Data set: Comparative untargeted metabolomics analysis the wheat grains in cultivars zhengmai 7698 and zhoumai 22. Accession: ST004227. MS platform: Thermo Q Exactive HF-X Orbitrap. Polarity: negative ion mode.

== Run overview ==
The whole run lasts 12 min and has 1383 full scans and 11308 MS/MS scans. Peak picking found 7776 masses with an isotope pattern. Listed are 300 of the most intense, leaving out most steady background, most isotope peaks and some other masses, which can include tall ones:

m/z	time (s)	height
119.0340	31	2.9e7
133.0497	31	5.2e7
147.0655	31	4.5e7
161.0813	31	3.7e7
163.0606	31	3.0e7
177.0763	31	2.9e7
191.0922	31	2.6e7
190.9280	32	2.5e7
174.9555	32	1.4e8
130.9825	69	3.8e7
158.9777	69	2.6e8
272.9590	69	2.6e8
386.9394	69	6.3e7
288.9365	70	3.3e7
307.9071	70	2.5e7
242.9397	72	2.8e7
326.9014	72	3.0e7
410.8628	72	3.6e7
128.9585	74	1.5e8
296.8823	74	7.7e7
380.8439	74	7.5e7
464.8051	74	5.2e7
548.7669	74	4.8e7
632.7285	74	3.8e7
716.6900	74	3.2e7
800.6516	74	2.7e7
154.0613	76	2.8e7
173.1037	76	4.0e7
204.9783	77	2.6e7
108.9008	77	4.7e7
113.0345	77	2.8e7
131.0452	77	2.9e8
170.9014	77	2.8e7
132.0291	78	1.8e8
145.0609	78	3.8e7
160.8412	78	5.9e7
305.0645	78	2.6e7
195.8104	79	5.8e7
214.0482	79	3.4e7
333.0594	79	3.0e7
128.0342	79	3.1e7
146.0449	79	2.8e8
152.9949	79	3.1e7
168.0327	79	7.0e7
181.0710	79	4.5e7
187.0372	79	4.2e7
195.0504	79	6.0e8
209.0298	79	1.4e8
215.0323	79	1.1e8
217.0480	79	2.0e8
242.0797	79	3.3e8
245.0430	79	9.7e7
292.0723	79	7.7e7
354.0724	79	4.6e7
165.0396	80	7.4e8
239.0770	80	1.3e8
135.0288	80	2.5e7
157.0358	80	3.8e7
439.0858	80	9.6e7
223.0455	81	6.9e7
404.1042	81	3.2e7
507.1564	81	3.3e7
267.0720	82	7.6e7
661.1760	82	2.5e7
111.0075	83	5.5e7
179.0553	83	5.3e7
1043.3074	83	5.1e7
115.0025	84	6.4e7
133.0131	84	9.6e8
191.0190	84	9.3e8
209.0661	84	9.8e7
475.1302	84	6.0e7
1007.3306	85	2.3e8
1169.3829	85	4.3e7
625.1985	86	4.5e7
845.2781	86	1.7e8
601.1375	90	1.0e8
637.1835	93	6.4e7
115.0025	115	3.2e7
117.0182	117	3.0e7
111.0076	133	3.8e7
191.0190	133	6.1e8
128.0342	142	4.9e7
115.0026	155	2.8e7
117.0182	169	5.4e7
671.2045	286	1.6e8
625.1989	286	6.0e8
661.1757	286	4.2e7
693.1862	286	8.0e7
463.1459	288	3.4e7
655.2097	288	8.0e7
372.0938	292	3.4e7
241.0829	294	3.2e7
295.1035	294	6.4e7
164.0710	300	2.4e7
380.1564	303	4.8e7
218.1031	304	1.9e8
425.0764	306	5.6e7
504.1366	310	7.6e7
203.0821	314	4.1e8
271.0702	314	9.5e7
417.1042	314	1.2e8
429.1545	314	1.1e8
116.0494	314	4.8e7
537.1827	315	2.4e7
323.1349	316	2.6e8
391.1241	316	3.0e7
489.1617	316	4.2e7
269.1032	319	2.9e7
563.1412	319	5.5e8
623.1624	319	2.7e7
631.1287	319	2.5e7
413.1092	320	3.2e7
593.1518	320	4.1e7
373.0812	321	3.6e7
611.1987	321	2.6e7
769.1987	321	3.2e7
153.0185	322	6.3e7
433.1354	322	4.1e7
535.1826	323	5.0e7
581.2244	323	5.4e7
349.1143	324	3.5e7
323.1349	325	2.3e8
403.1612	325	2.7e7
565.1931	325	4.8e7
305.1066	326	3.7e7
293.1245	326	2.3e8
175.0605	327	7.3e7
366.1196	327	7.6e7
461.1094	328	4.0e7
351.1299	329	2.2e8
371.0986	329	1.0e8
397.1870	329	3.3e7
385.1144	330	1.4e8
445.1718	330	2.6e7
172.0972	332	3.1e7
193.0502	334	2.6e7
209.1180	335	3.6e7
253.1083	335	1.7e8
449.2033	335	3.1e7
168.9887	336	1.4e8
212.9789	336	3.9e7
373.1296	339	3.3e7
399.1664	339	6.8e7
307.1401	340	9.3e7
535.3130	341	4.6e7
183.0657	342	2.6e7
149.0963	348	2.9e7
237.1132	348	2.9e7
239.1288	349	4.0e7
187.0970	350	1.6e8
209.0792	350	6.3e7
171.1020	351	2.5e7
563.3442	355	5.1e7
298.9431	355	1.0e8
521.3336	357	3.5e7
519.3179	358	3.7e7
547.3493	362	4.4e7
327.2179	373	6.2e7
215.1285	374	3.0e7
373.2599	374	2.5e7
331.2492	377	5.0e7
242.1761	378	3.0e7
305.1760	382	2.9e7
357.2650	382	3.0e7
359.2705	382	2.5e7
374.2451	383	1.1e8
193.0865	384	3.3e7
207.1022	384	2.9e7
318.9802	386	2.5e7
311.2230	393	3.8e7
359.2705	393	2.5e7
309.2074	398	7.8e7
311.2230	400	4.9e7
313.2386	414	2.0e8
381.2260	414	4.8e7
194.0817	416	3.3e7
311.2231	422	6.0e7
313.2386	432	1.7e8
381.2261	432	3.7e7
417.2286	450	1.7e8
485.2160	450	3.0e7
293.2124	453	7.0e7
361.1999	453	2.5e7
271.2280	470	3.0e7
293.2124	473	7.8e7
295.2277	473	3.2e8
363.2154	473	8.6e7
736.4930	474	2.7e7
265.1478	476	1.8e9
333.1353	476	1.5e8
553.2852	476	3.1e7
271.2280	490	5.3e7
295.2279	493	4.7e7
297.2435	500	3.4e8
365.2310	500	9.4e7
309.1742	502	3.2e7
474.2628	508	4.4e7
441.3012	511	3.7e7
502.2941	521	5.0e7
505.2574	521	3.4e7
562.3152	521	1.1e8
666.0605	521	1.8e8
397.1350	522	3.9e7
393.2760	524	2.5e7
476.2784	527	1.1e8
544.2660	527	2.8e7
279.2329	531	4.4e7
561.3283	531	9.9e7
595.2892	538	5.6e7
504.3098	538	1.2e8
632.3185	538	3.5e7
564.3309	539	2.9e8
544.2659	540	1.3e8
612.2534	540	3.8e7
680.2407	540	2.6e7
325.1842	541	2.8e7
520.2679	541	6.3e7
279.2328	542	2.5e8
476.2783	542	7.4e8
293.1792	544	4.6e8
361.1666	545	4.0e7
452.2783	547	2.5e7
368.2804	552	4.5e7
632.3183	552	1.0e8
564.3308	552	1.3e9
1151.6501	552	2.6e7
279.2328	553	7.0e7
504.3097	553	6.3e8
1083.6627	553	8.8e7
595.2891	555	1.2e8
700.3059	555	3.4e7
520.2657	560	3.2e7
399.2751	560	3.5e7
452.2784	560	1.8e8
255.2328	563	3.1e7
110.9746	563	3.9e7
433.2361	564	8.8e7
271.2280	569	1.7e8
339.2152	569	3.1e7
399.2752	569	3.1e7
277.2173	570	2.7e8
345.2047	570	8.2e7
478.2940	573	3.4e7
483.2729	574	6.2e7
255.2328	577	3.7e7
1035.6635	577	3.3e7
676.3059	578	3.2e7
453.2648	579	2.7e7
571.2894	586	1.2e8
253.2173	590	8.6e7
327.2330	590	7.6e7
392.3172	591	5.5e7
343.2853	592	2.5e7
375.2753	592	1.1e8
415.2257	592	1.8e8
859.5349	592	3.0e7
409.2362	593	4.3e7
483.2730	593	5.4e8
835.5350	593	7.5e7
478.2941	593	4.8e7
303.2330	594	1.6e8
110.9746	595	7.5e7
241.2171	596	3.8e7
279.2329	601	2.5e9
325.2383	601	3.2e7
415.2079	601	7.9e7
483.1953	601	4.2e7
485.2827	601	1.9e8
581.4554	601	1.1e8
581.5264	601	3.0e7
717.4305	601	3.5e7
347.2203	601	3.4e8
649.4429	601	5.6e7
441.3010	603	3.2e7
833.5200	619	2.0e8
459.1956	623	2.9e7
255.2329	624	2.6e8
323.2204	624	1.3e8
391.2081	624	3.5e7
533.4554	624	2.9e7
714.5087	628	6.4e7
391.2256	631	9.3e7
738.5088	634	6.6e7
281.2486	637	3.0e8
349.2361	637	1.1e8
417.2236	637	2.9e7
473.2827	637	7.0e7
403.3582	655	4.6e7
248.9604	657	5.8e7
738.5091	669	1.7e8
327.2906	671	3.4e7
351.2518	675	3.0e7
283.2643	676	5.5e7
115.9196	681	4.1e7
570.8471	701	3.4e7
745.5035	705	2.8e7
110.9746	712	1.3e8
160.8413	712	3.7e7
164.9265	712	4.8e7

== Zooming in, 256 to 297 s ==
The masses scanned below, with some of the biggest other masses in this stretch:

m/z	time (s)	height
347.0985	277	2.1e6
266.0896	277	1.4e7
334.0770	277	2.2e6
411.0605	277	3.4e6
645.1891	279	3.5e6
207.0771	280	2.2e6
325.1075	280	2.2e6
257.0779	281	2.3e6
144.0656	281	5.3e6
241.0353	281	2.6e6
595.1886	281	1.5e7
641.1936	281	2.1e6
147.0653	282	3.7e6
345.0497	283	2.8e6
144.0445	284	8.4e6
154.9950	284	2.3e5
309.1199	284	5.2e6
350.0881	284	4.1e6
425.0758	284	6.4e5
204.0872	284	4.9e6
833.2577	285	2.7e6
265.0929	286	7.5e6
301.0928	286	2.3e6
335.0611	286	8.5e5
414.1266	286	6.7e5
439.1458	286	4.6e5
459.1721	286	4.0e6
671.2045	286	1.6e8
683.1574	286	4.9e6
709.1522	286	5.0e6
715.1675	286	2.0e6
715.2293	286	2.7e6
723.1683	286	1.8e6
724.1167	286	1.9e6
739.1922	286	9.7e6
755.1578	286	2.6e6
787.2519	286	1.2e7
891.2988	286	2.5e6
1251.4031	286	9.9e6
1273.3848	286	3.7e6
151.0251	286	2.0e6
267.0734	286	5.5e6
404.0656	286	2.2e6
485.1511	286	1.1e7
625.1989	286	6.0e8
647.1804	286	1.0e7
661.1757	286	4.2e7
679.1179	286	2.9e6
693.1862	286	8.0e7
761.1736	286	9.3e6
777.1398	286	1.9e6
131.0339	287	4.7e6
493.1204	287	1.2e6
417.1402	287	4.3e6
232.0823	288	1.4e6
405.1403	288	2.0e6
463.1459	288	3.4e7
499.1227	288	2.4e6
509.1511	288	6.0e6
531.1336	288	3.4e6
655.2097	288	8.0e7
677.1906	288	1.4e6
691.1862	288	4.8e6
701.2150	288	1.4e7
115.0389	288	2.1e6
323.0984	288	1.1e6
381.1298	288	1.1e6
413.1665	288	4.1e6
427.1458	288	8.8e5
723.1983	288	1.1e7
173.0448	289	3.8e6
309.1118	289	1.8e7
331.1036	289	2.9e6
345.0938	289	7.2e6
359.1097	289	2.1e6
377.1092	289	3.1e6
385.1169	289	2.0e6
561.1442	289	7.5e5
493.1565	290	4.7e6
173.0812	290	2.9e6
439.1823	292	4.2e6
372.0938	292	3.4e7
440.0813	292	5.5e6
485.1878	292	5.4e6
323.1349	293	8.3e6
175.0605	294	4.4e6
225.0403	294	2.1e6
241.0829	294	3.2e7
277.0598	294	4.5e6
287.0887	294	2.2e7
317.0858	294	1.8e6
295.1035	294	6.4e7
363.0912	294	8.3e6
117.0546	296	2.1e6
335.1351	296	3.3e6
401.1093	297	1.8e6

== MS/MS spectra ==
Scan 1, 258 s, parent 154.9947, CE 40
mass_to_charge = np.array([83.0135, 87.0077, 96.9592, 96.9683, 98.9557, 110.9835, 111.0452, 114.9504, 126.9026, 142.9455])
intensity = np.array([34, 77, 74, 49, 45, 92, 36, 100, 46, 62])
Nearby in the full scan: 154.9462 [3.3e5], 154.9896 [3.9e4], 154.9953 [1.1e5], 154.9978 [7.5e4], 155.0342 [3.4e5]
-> Unassigned. The spectrum may be mixed.

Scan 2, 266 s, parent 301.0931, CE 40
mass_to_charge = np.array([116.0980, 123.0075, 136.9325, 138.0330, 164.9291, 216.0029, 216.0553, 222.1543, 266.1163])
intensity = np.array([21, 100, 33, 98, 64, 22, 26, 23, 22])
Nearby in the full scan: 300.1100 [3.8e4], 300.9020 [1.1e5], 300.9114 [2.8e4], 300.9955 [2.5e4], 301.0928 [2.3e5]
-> Ion formula probably C13H17O8-.

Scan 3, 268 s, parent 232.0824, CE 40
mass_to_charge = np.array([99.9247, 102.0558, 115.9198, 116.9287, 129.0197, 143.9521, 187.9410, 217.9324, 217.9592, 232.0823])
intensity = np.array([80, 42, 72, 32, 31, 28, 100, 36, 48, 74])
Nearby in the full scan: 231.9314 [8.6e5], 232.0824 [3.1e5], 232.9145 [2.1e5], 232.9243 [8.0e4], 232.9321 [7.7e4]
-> Reads as inorganic or metal-containing ion. Confidence 0.80. The spectrum may be mixed.

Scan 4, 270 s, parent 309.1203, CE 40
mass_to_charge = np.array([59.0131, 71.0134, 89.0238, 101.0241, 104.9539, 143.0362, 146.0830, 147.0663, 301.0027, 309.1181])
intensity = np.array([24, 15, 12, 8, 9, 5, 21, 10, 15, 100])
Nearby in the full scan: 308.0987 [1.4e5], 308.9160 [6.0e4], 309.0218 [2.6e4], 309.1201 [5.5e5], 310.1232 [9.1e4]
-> Ion formula probably C12H21O9-. This scan alone may not settle the call. Confidence 0.82.
Fragment ions: 309.1181 precursor | 147.0663 C6H11O4- | 101.0241 C4H5O3- | 89.0238 C3H5O3- | 71.0134 C3H3O2- | 59.0131 C2H3O2-
Candidates for C12H22O9 [M-H]-, with the chance of each: CC1OC(C)(OC2OC(CO)C(O)C(O)C2O)C(O)C1O 0.10 | OCC1OC(OC2CC(O)C(O)OC2CO)C(O)CC1O 0.06 | OCC1OC(OCC2CC(O)C(O)CO2)C(O)C(O)C1O 0.05 | CC1OCC(OC2OC(CO)C(O)C(O)C2O)C(O)C1O 0.05 | CC1OC(CO)C(O)C1OC1OC(CO)C(O)C(O)C1O 0.05 | not listed 0.69

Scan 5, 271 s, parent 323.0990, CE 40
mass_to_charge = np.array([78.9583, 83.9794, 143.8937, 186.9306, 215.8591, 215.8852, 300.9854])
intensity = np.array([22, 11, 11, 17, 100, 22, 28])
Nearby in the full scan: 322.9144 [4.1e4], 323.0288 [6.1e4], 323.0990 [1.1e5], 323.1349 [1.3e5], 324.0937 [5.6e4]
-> Composition C12H19O10-; not identified further. This scan alone may not settle the call. Some main peaks are unassigned, so the spectrum may be mixed. The spectrum may be mixed.

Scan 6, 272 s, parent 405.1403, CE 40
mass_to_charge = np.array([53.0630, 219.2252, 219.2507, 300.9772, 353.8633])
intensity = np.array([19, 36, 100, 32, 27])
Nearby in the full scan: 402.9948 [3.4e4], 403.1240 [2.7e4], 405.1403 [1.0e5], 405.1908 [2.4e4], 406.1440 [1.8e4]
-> Ion formula probably C17H25O11-. Some main peaks are unassigned, so the spectrum may be mixed.

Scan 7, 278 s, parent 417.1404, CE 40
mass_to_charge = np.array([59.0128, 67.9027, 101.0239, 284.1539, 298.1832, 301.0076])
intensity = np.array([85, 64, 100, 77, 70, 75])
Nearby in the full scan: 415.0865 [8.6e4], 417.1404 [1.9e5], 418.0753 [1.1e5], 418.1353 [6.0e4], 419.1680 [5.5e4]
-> Ion formula probably C18H25O11-. Some main peaks are unassigned, so the spectrum may be mixed.

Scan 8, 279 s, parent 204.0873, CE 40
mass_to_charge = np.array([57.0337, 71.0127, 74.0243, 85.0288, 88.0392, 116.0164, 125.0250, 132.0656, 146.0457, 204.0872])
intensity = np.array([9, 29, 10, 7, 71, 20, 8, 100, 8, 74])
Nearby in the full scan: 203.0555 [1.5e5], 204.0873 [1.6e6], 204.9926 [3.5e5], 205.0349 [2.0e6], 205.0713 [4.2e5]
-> Composition C8H14NO5-; not identified further. Confidence 1.00.
Fragment ions: 204.0872 precursor | 146.0457 C5H8NO4- loss of C3H6O | 132.0656 C5H10NO3- loss of C3H4O2 | 88.0392 C3H6NO2- | 85.0288 C4H5O2- | 74.0243 C2H4NO2- | 71.0127 C3H3O2- | 57.0337 C3H5O-

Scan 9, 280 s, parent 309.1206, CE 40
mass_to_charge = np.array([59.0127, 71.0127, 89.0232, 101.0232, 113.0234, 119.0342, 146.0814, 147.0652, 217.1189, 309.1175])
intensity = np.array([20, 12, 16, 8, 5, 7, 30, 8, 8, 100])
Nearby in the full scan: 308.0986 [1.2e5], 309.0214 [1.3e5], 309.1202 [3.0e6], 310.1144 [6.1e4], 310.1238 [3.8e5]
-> Ion formula probably C12H21O9-. This scan alone may not settle the call. Confidence 0.77.
Fragment ions: 309.1175 precursor | 147.0652 C6H11O4- | 119.0342 C4H7O4- | 113.0234 C5H5O3- | 101.0232 C4H5O3- | 89.0232 C3H5O3- | 71.0127 C3H3O2- | 59.0127 C2H3O2-
Candidates for C12H22O9 [M-H]-, with the chance of each: CC1OC(C)(OC2OC(CO)C(O)C(O)C2O)C(O)C1O 0.10 | OCC1OC(OC2CC(O)C(O)OC2CO)C(O)CC1O 0.06 | OCC1OC(OCC2CC(O)C(O)CO2)C(O)C(O)C1O 0.05 | CC1OCC(OC2OC(CO)C(O)C(O)C2O)C(O)C1O 0.05 | CC1OC(CO)C(O)C1OC1OC(CO)C(O)C(O)C1O 0.05 | not listed 0.69

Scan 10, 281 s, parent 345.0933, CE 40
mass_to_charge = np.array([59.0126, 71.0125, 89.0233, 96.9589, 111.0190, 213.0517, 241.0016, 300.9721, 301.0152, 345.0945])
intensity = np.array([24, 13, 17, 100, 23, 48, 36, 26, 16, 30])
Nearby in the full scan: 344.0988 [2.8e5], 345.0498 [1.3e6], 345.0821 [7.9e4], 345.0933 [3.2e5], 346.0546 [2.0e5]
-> Ion formula probably C13H17N2O9-. This scan alone may not settle the call. The spectrum may be mixed.

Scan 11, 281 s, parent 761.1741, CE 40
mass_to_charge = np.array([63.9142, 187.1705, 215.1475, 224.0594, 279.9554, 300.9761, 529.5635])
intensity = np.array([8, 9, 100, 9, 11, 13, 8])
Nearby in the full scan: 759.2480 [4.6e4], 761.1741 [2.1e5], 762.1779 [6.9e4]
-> Ion formula probably C29H36F3O20-. This ion alone may not settle the call. Some main peaks are unassigned, so the spectrum may be mixed.

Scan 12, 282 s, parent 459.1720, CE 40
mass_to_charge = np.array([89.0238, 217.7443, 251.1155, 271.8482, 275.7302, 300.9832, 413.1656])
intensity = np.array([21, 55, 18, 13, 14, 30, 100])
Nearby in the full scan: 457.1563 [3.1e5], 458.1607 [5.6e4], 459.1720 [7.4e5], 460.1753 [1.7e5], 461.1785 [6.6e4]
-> Ion formula probably C17H31O14-.

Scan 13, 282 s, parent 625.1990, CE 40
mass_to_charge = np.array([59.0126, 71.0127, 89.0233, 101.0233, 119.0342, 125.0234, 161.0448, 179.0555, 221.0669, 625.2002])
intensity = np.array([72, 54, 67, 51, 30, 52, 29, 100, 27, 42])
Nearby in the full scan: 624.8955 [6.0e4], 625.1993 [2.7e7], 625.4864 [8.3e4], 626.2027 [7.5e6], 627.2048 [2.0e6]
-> [M-H]- of C25H38O18; a weak lead is COc1ccc(OC2OC(COC3OC(COC4OC(CO)C(O)C(O)C4O)C(O)C(O)C3O)C(O)C(O)C2O)cc1O or something close to it. Confidence 0.51.
Fragment ions: 625.2002 precursor | 179.0555 C6H11O6- | 161.0448 C6H9O5- | 125.0234 C6H5O3- | 119.0342 C4H7O4- | 101.0233 C4H5O3- | 89.0233 C3H5O3- | 71.0127 C3H3O2- | 59.0126 C2H3O2-

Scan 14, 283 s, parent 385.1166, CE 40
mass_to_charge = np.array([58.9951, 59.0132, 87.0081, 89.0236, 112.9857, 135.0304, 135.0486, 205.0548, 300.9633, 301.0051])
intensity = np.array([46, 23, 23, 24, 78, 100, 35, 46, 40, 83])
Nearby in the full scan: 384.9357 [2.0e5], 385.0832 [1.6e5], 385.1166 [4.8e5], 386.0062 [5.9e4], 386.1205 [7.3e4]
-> Ion formula probably C14H23O12-. The selected precursor is its M+2 isotope peak.

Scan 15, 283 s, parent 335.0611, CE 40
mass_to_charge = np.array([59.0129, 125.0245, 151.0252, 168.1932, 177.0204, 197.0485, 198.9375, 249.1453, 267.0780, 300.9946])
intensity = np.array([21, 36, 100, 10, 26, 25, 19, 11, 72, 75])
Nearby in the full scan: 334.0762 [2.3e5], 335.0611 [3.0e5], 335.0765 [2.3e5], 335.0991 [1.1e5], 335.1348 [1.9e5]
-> Composition C11H12N4NaO7-; not identified further. This ion alone may not settle the call. The spectrum may be mixed.

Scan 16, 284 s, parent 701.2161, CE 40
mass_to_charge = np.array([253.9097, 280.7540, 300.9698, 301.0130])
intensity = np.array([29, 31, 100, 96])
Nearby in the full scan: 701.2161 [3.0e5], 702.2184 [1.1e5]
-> Ion formula probably C27H41O21-. This ion alone may not settle the call.

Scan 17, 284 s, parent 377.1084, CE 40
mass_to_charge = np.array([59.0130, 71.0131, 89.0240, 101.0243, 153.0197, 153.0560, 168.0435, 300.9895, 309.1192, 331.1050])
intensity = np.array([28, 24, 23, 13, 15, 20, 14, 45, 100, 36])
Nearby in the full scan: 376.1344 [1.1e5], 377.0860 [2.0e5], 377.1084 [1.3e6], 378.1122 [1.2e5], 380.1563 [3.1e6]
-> Composition C15H21O11-; not identified further. This scan alone may not settle the call.

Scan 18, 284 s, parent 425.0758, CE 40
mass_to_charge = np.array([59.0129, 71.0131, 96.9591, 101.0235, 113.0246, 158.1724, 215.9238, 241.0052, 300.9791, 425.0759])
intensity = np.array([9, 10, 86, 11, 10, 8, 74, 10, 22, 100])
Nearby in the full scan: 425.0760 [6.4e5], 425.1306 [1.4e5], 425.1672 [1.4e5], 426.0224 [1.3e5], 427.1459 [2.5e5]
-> Ion formula probably C15H21O12S-. Confidence 0.76.
Fragment ions: 425.0759 precursor | 113.0246 C5H5O3- | 101.0235 C4H5O3- | 96.9591 HO4S- | 71.0131 C3H3O2- | 59.0129 C2H3O2-

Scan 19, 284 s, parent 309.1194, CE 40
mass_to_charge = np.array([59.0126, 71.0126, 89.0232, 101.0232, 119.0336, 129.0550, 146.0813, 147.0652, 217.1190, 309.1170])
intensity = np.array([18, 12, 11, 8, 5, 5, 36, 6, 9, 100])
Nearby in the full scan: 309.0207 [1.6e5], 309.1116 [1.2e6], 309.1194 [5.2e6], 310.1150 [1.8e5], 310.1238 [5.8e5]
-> Precursor loses C6H10O5 to 147.0652, C6H12O6 to 129.0550.

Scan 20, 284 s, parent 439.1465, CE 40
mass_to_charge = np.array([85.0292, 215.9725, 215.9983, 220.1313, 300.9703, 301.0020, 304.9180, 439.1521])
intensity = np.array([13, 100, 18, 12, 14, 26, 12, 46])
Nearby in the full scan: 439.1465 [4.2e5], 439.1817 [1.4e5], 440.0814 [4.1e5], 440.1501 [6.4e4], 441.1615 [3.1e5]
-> Ion formula probably C17H27O13-. This ion alone may not settle the call. Some main peaks are unassigned, so the spectrum may be mixed.

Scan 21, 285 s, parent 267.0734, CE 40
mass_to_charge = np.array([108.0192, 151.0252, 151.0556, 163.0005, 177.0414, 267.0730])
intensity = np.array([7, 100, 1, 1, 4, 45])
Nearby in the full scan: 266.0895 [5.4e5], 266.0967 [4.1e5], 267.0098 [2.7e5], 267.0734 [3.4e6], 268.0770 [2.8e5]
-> C10H11N4O5-; most likely C10H12N4O5 as [M-H]-. No structure assigned. Confidence 1.00. Likely class: Purine nucleosides.
Fragment ions: 267.0730 precursor | 177.0414 C7H5N4O2- loss of C3H6O3 | 151.0252 C5H3N4O2- | 108.0192 C4H2N3O-
Candidates for C10H12N4O5 [M-H]-, with the chance of each: O=c1[nH]c(=O)c2ncn(C3CC(O)C(CO)O3)c2[nH]1 0.14 | xanthosine, O=c1nc(O)c2c(ncn2C2CC(O)C(CO)O2)[nH]1 0.11 | O=c1[nH]c2ncn(C3CC(O)C(CO)O3)c(=O)c2[nH]1 0.04 | not listed 0.71

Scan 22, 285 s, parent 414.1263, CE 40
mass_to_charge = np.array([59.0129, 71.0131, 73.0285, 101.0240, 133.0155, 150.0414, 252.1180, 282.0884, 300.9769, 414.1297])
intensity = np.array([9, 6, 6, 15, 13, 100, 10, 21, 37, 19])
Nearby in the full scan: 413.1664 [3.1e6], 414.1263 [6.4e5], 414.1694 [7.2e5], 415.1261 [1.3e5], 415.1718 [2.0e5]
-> C15H20N5O9-; most likely C15H21N5O9 as [M-H]-. No structure assigned. Confidence 0.79. Likely class: Purine nucleosides. The spectrum may be mixed.
Fragment ions: 150.0414 C5H4N5O- | 101.0240 C4H5O3- | 73.0285 C3H5O2- | 71.0131 C3H3O2- | 59.0129 C2H3O2-

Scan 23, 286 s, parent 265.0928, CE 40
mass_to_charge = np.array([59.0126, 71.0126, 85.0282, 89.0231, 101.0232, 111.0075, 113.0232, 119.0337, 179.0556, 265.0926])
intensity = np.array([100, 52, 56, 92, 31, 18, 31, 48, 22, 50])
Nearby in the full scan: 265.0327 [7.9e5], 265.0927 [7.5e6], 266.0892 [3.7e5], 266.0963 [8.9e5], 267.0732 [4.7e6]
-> C10H17O8-; most likely C10H18O8 as [M-H]-. No structure assigned. Confidence 0.97. Likely class: Organooxygen compounds.
Fragment ions: 265.0926 precursor | 179.0556 C6H11O6- loss of C4H6O2 | 119.0337 C4H7O4- | 113.0232 C5H5O3- | 111.0075 C5H3O3- | 101.0232 C4H5O3- | 89.0231 C3H5O3- | 85.0282 C4H5O2- | 71.0126 C3H3O2- | 59.0126 C2H3O2-
Candidates for C10H18O8 [M-H]-, with the chance of each: CC(C)(OC1OC(CO)C(O)C(O)C1O)C(=O)O 0.12 | not listed 0.88

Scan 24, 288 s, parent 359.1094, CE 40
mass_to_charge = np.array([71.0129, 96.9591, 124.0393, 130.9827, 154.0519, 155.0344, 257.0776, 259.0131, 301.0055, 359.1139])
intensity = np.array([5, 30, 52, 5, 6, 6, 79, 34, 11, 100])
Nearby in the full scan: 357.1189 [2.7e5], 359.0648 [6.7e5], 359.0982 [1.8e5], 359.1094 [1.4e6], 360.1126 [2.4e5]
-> Unknown.

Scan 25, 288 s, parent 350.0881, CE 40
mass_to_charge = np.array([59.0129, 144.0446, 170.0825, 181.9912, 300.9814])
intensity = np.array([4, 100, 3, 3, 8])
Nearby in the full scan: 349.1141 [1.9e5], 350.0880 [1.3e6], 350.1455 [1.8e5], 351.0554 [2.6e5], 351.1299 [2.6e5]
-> Ion formula probably C16H16NO8-. Confidence 0.54.
Fragment ions: 144.0446 C9H6NO-

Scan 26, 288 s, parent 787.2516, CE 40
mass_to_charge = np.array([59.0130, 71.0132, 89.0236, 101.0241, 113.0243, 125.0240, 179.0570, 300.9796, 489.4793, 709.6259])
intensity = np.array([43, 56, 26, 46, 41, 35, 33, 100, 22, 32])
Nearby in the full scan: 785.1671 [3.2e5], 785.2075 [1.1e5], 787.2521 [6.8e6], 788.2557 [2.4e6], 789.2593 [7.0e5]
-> Ion formula probably C31H47O23-.

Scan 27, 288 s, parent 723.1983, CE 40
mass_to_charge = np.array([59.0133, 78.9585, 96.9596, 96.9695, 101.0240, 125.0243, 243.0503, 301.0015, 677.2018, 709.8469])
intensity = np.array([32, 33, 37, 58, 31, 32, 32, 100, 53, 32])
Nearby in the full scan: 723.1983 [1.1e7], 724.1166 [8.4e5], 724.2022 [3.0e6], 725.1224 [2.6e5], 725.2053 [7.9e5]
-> Elutes with scan 16, and together they fit one molecule, C26H40O19, as [M+HCOO]- there and [M-H+HCOONa]- here. That would make the ion C27H40NaO21-.

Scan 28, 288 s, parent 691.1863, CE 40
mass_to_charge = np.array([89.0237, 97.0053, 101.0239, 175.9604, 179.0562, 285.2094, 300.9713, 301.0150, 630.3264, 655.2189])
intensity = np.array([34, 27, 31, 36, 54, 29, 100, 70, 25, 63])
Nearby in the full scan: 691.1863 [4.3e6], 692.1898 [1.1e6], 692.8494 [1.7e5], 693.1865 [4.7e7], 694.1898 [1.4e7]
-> Elutes with scan 16, and together they fit one molecule, C26H40O19, as [M+HCOO]- there and [M+Cl]- here. So this ion is probably C26H40ClO19-.

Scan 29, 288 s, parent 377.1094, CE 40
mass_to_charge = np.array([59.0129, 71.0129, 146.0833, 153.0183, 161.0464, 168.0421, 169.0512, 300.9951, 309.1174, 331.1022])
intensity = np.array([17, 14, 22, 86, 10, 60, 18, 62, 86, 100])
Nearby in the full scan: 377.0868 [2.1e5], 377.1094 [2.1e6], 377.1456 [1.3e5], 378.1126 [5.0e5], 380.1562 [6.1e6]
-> Composition C15H21O11-; not identified further. Confidence 0.99. Likely class: Organooxygen compounds.
Fragment ions: 331.1022 C14H19O9- loss of CH2O2 | 168.0421 C8H8O4-• | 153.0183 C7H5O4- | 71.0129 C3H3O2- | 59.0129 C2H3O2-

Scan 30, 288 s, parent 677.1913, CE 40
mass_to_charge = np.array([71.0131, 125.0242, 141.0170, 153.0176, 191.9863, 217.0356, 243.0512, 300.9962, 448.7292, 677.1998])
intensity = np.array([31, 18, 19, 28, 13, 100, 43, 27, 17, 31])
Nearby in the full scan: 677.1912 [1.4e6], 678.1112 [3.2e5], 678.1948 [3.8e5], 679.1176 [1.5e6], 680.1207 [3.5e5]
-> Elutes with scan 16, and the two masses fit one molecule, C26H40O19, as [M+HCOO]- there and [M+Na-2H]- here. The ion is then C26H38NaO19-.

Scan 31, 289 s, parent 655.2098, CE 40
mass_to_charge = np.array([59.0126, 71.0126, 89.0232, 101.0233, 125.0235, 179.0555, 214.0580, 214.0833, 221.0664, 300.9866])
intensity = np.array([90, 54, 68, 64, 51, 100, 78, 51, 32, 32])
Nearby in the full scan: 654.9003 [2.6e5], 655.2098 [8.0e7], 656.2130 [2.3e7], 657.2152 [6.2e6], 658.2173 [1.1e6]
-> Comes out with scan 16, and the two masses fit one molecule, C26H40O19, as [M+HCOO]- there and [M-H]- here. That would make the ion C26H39O19-.
Fragment ions: 214.0833 C10H14O5-• | 179.0555 C6H11O6- | 125.0235 C6H5O3- | 101.0233 C4H5O3- | 89.0232 C3H5O3- | 71.0126 C3H3O2- | 59.0126 C2H3O2-

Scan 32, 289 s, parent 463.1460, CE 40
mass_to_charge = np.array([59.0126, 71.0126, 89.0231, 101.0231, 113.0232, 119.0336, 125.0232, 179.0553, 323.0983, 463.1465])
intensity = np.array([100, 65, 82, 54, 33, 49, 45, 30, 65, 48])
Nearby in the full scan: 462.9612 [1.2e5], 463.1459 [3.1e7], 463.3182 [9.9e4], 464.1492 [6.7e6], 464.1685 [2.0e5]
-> Comes out with scan 7, and the two masses fit one molecule, C18H26O11, as [M-H]- there and [M+HCOO]- here. That would make the ion C19H27O13-.
Fragment ions: 463.1465 precursor | 179.0553 C6H11O6- | 125.0232 C6H5O3- | 119.0336 C4H7O4- | 113.0232 C5H5O3- | 101.0231 C4H5O3- | 89.0231 C3H5O3- | 71.0126 C3H3O2- | 59.0126 C2H3O2-

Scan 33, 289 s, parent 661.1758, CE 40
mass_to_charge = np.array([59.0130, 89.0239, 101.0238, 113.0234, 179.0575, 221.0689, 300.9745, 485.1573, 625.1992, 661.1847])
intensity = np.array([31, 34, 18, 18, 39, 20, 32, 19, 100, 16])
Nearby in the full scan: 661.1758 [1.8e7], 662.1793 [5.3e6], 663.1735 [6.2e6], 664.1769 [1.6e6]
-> Elutes with scan 13, and together they fit one molecule, C25H38O18, as [M-H]- there and [M+Cl]- here. So this ion is probably C25H38ClO18-.

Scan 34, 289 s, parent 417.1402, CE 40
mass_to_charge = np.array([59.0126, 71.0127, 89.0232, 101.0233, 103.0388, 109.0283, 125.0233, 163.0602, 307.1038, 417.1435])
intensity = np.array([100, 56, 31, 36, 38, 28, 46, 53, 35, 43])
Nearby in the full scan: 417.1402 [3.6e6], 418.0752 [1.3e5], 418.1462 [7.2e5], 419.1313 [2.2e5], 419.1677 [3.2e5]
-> C18H25O11-; most likely C18H26O11 as [M-H]-. No structure assigned. Confidence 0.99. Likely class: Organooxygen compounds.
Fragment ions: 163.0602 C6H11O5- | 125.0233 C6H5O3- | 109.0283 C6H5O2- | 103.0388 C4H7O3- | 101.0233 C4H5O3- | 89.0232 C3H5O3- | 71.0127 C3H3O2- | 59.0126 C2H3O2-
Candidates for C18H26O11 [M-H]-, with the chance of each: CC1OC(OCC2OC(Oc3ccc(O)cc3)C(O)C(O)C2O)C(O)C(O)C1O 0.50 | not listed 0.50

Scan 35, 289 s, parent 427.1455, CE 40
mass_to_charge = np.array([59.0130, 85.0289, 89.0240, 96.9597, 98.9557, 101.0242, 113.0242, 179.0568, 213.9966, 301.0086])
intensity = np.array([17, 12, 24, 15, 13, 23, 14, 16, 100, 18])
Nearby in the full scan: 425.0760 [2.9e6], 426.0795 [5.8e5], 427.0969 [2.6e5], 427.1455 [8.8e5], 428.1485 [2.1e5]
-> Unassigned.

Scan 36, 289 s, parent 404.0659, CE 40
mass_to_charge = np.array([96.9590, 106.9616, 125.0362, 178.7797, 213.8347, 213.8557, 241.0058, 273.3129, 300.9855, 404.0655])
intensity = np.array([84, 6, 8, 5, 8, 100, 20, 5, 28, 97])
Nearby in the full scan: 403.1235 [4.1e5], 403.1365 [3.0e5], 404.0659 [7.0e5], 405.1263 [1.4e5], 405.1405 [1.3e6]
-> Reads as inorganic or metal-containing ion. Confidence 0.65.

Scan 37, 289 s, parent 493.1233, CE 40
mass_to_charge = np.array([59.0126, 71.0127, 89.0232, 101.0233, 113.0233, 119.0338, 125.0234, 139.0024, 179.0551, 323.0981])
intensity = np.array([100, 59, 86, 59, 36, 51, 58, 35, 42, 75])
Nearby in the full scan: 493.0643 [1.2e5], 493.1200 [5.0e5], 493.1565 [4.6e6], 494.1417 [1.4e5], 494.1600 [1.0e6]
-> No annotation. The spectrum may be mixed.

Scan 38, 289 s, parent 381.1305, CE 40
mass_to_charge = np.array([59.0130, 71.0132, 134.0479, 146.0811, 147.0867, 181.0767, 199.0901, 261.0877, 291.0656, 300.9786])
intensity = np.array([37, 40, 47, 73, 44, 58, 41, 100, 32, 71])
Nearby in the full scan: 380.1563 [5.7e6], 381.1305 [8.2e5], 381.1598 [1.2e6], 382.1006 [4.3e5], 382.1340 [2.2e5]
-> Not annotated. The spectrum may be mixed.

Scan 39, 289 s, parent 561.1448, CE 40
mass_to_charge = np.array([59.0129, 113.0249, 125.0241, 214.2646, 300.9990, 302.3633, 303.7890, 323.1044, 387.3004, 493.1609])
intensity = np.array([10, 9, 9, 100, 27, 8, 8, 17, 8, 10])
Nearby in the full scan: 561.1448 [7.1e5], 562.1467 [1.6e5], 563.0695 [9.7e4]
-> Not annotated.

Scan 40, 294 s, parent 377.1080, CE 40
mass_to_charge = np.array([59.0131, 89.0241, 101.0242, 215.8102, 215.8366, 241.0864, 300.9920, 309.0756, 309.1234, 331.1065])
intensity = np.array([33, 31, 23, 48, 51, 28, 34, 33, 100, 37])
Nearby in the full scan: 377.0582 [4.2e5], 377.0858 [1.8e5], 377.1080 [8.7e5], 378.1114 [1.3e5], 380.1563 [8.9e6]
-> Composition C15H21O11-; not identified further. This scan alone may not settle the call. Some main peaks are unassigned, so the spectrum may be mixed.

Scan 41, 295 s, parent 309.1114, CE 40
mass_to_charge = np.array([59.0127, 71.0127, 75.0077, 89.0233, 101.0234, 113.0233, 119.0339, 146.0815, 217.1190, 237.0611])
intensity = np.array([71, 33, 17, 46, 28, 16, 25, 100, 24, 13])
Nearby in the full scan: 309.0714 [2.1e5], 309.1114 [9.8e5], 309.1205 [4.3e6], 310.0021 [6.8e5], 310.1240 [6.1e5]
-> No annotation. The spectrum may be mixed.

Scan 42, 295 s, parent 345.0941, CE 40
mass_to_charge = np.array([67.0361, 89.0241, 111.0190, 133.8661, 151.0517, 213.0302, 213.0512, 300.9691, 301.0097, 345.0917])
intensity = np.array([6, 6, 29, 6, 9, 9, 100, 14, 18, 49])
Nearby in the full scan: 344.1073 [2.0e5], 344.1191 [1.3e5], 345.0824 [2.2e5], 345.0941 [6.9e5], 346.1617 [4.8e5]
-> C13H17N2O9-; most likely C13H18N2O9 as [M-H]-. No structure assigned. Confidence 0.81. Likely class: Pyrimidine nucleosides.
Fragment ions: 345.0917 precursor | 213.0512 C8H9N2O5- | 111.0190 C4H3N2O2- | 89.0241 C3H5O3-
Candidates for C13H18N2O9 [M-H]-, with the chance of each: O=C(O)C(O)CCn1c(=O)ccn(C2OC(CO)C(O)C2O)c1=O (in silico) 0.14 | not listed 0.86

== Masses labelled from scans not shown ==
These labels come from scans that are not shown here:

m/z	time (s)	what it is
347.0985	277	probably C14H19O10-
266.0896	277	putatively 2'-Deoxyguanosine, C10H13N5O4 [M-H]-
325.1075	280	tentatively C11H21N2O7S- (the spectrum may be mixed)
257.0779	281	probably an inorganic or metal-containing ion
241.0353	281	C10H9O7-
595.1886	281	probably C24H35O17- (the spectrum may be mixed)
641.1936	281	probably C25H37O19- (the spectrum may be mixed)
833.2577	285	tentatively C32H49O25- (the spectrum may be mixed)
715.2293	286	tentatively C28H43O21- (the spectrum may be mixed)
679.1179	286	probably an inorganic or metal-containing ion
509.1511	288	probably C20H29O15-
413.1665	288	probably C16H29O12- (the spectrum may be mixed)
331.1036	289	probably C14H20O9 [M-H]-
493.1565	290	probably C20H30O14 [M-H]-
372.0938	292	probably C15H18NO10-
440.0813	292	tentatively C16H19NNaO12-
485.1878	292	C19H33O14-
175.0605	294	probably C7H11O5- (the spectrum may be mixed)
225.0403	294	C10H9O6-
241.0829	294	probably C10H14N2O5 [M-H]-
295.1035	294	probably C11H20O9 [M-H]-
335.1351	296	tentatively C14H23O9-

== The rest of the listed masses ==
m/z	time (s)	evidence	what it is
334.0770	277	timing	probably [M-H+HCOONa]- of the molecule that gives 266.0896 (putatively 2'-Deoxyguanosine)
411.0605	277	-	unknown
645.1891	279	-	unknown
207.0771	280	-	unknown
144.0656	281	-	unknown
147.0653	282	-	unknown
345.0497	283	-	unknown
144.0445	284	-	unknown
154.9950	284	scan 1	unknown
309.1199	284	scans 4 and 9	tentatively C12H21O9-
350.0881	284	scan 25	tentatively C16H16NO8-
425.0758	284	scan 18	tentatively C15H21O12S-
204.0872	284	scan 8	C8H14NO5-
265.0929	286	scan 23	probably C10H18O8 [M-H]-
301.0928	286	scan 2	tentatively C13H17O8-
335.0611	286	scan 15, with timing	probably [M-H+HCOONa]- of the molecule that gives 267.0734 (C10H12N4O5)
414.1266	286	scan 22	probably C15H21N5O9 [M-H]- (the spectrum may be mixed)
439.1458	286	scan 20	tentatively C17H27O13- (the spectrum may be mixed)
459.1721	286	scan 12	tentatively C17H31O14-
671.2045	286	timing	probably [M+HCOO]- of the molecule that gives 625.1989 (C25H38O18)
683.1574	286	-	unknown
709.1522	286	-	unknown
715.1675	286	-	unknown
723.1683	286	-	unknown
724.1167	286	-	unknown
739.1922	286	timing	probably [M+CF3COO]- of the molecule that gives 625.1989 (C25H38O18)
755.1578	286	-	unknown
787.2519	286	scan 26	tentatively C31H47O23-
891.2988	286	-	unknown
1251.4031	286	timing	probably [2M-H]- of the molecule that gives 625.1989 (C25H38O18)
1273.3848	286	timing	probably [2M+Na-2H]- of the molecule that gives 625.1989 (C25H38O18)
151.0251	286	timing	probably an in-source fragment of the molecule that gives 267.0734 (C10H12N4O5)
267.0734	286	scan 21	probably C10H12N4O5 [M-H]-
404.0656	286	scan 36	probably an inorganic or metal-containing ion
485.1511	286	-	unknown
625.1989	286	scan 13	tentatively COc1ccc(OC2OC(COC3OC(COC4OC(CO)C(O)C(O)C4O)C(O)C(O)C3O)C(O)C(O)C2O)cc1O or an isomer, C25H38O18 [M-H]-
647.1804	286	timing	probably [M+Na-2H]- of the molecule that gives 625.1989 (C25H38O18)
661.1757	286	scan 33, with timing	probably [M+Cl]- of the molecule that gives 625.1989 (C25H38O18)
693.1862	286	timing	probably [M-H+HCOONa]- of the molecule that gives 625.1989 (C25H38O18)
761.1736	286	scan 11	tentatively C29H36F3O20- (the spectrum may be mixed)
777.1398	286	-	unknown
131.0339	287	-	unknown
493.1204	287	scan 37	unknown
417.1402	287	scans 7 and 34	probably C18H26O11 [M-H]-
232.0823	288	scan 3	probably an inorganic or metal-containing ion
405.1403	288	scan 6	tentatively C17H25O11- (the spectrum may be mixed)
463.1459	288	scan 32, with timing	probably [M+HCOO]- of the molecule that gives 417.1402 (C18H26O11)
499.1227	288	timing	probably [M+Cl]- of the molecule that gives 509.1511 (C19H28O13)
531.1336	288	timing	probably [M+CF3COO]- of the molecule that gives 417.1402 (C18H26O11)
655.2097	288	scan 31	tentatively C26H39O19-, which with 701.2150, 691.1862, 677.1906 and 723.1983 fits [M-H]- of C26H40O19
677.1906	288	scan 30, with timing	probably [M+Na-2H]- of the molecule that gives 655.2097 (tentatively C26H40O19)
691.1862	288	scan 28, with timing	probably [M+Cl]- of the molecule that gives 655.2097 (tentatively C26H40O19)
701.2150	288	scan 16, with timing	probably [M+HCOO]- of the molecule that gives 655.2097 (tentatively C26H40O19)
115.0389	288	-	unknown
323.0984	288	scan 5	probably C12H19O10- (the spectrum may be mixed)
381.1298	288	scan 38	unknown
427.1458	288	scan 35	unknown
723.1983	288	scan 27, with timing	probably [M-H+HCOONa]- of the molecule that gives 655.2097 (tentatively C26H40O19)
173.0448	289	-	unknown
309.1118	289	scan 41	unknown
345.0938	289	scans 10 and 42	probably C13H18N2O9 [M-H]-
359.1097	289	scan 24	unknown
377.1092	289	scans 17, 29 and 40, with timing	probably [M+HCOO]- of the molecule that gives 331.1036 (C14H20O9)
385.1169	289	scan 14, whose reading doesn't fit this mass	unknown
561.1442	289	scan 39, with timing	probably [M-H+HCOONa]- of the molecule that gives 493.1565 (C20H30O14)
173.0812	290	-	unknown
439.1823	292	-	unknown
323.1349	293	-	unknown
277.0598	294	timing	probably [M+Cl]- of the molecule that gives 241.0829 (C10H14N2O5)
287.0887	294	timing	probably [M+HCOO]- of the molecule that gives 241.0829 (C10H14N2O5)
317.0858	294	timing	probably [M+Na-2H]- of the molecule that gives 295.1035 (C11H20O9)
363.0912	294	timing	probably [M-H+HCOONa]- of the molecule that gives 295.1035 (C11H20O9)
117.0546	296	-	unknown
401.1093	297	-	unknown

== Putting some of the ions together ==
- At 277 s, 2 masses probably come from one molecule, putatively 2'-Deoxyguanosine (C10H13N5O4): 266.0896 [M-H]- and 334.0770 [M-H+HCOONa]-.
- At 286 s, 8 masses probably come from one molecule, tentatively COc1ccc(OC2OC(COC3OC(COC4OC(CO)C(O)C(O)C4O)C(O)C(O)C3O)C(O)C(O)C2O)cc1O or an isomer (C25H38O18): 625.1989 [M-H]-, 671.2045 [M+HCOO]-, 661.1757 [M+Cl]-, 647.1804 [M+Na-2H]-, 693.1862 [M-H+HCOONa]-, 739.1922 [M+CF3COO]-, 1251.4031 [2M-H]- and 1273.3848 [2M+Na-2H]-.
- At 286 s, 3 masses probably come from one molecule, C10H12N4O5: 267.0734 [M-H]-, 335.0611 [M-H+HCOONa]- and 151.0251 fragment.
- At 287 s, 3 masses probably come from one molecule, C18H26O11: 417.1402 [M-H]-, 463.1459 [M+HCOO]- and 531.1336 [M+CF3COO]-.
- At 288 s, 5 masses probably come from one molecule, C26H40O19: 655.2097 [M-H]-, 701.2150 [M+HCOO]-, 691.1862 [M+Cl]-, 677.1906 [M+Na-2H]- and 723.1983 [M-H+HCOONa]-.
- At 288 s, 2 masses probably come from one molecule, C19H28O13: 509.1511 [M+HCOO]- and 499.1227 [M+Cl]-.
- At 289 s, 2 masses probably come from one molecule, C14H20O9: 331.1036 [M-H]- and 377.1092 [M+HCOO]-.
- At 290 s, 2 masses probably come from one molecule, C20H30O14: 493.1565 [M-H]- and 561.1442 [M-H+HCOONa]-.
- At 294 s, 3 masses probably come from one molecule, C10H14N2O5: 241.0829 [M-H]-, 287.0887 [M+HCOO]- and 277.0598 [M+Cl]-.
- At 294 s, 3 masses probably come from one molecule, C11H20O9: 295.1035 [M-H]-, 317.0858 [M+Na-2H]- and 363.0912 [M-H+HCOONa]-.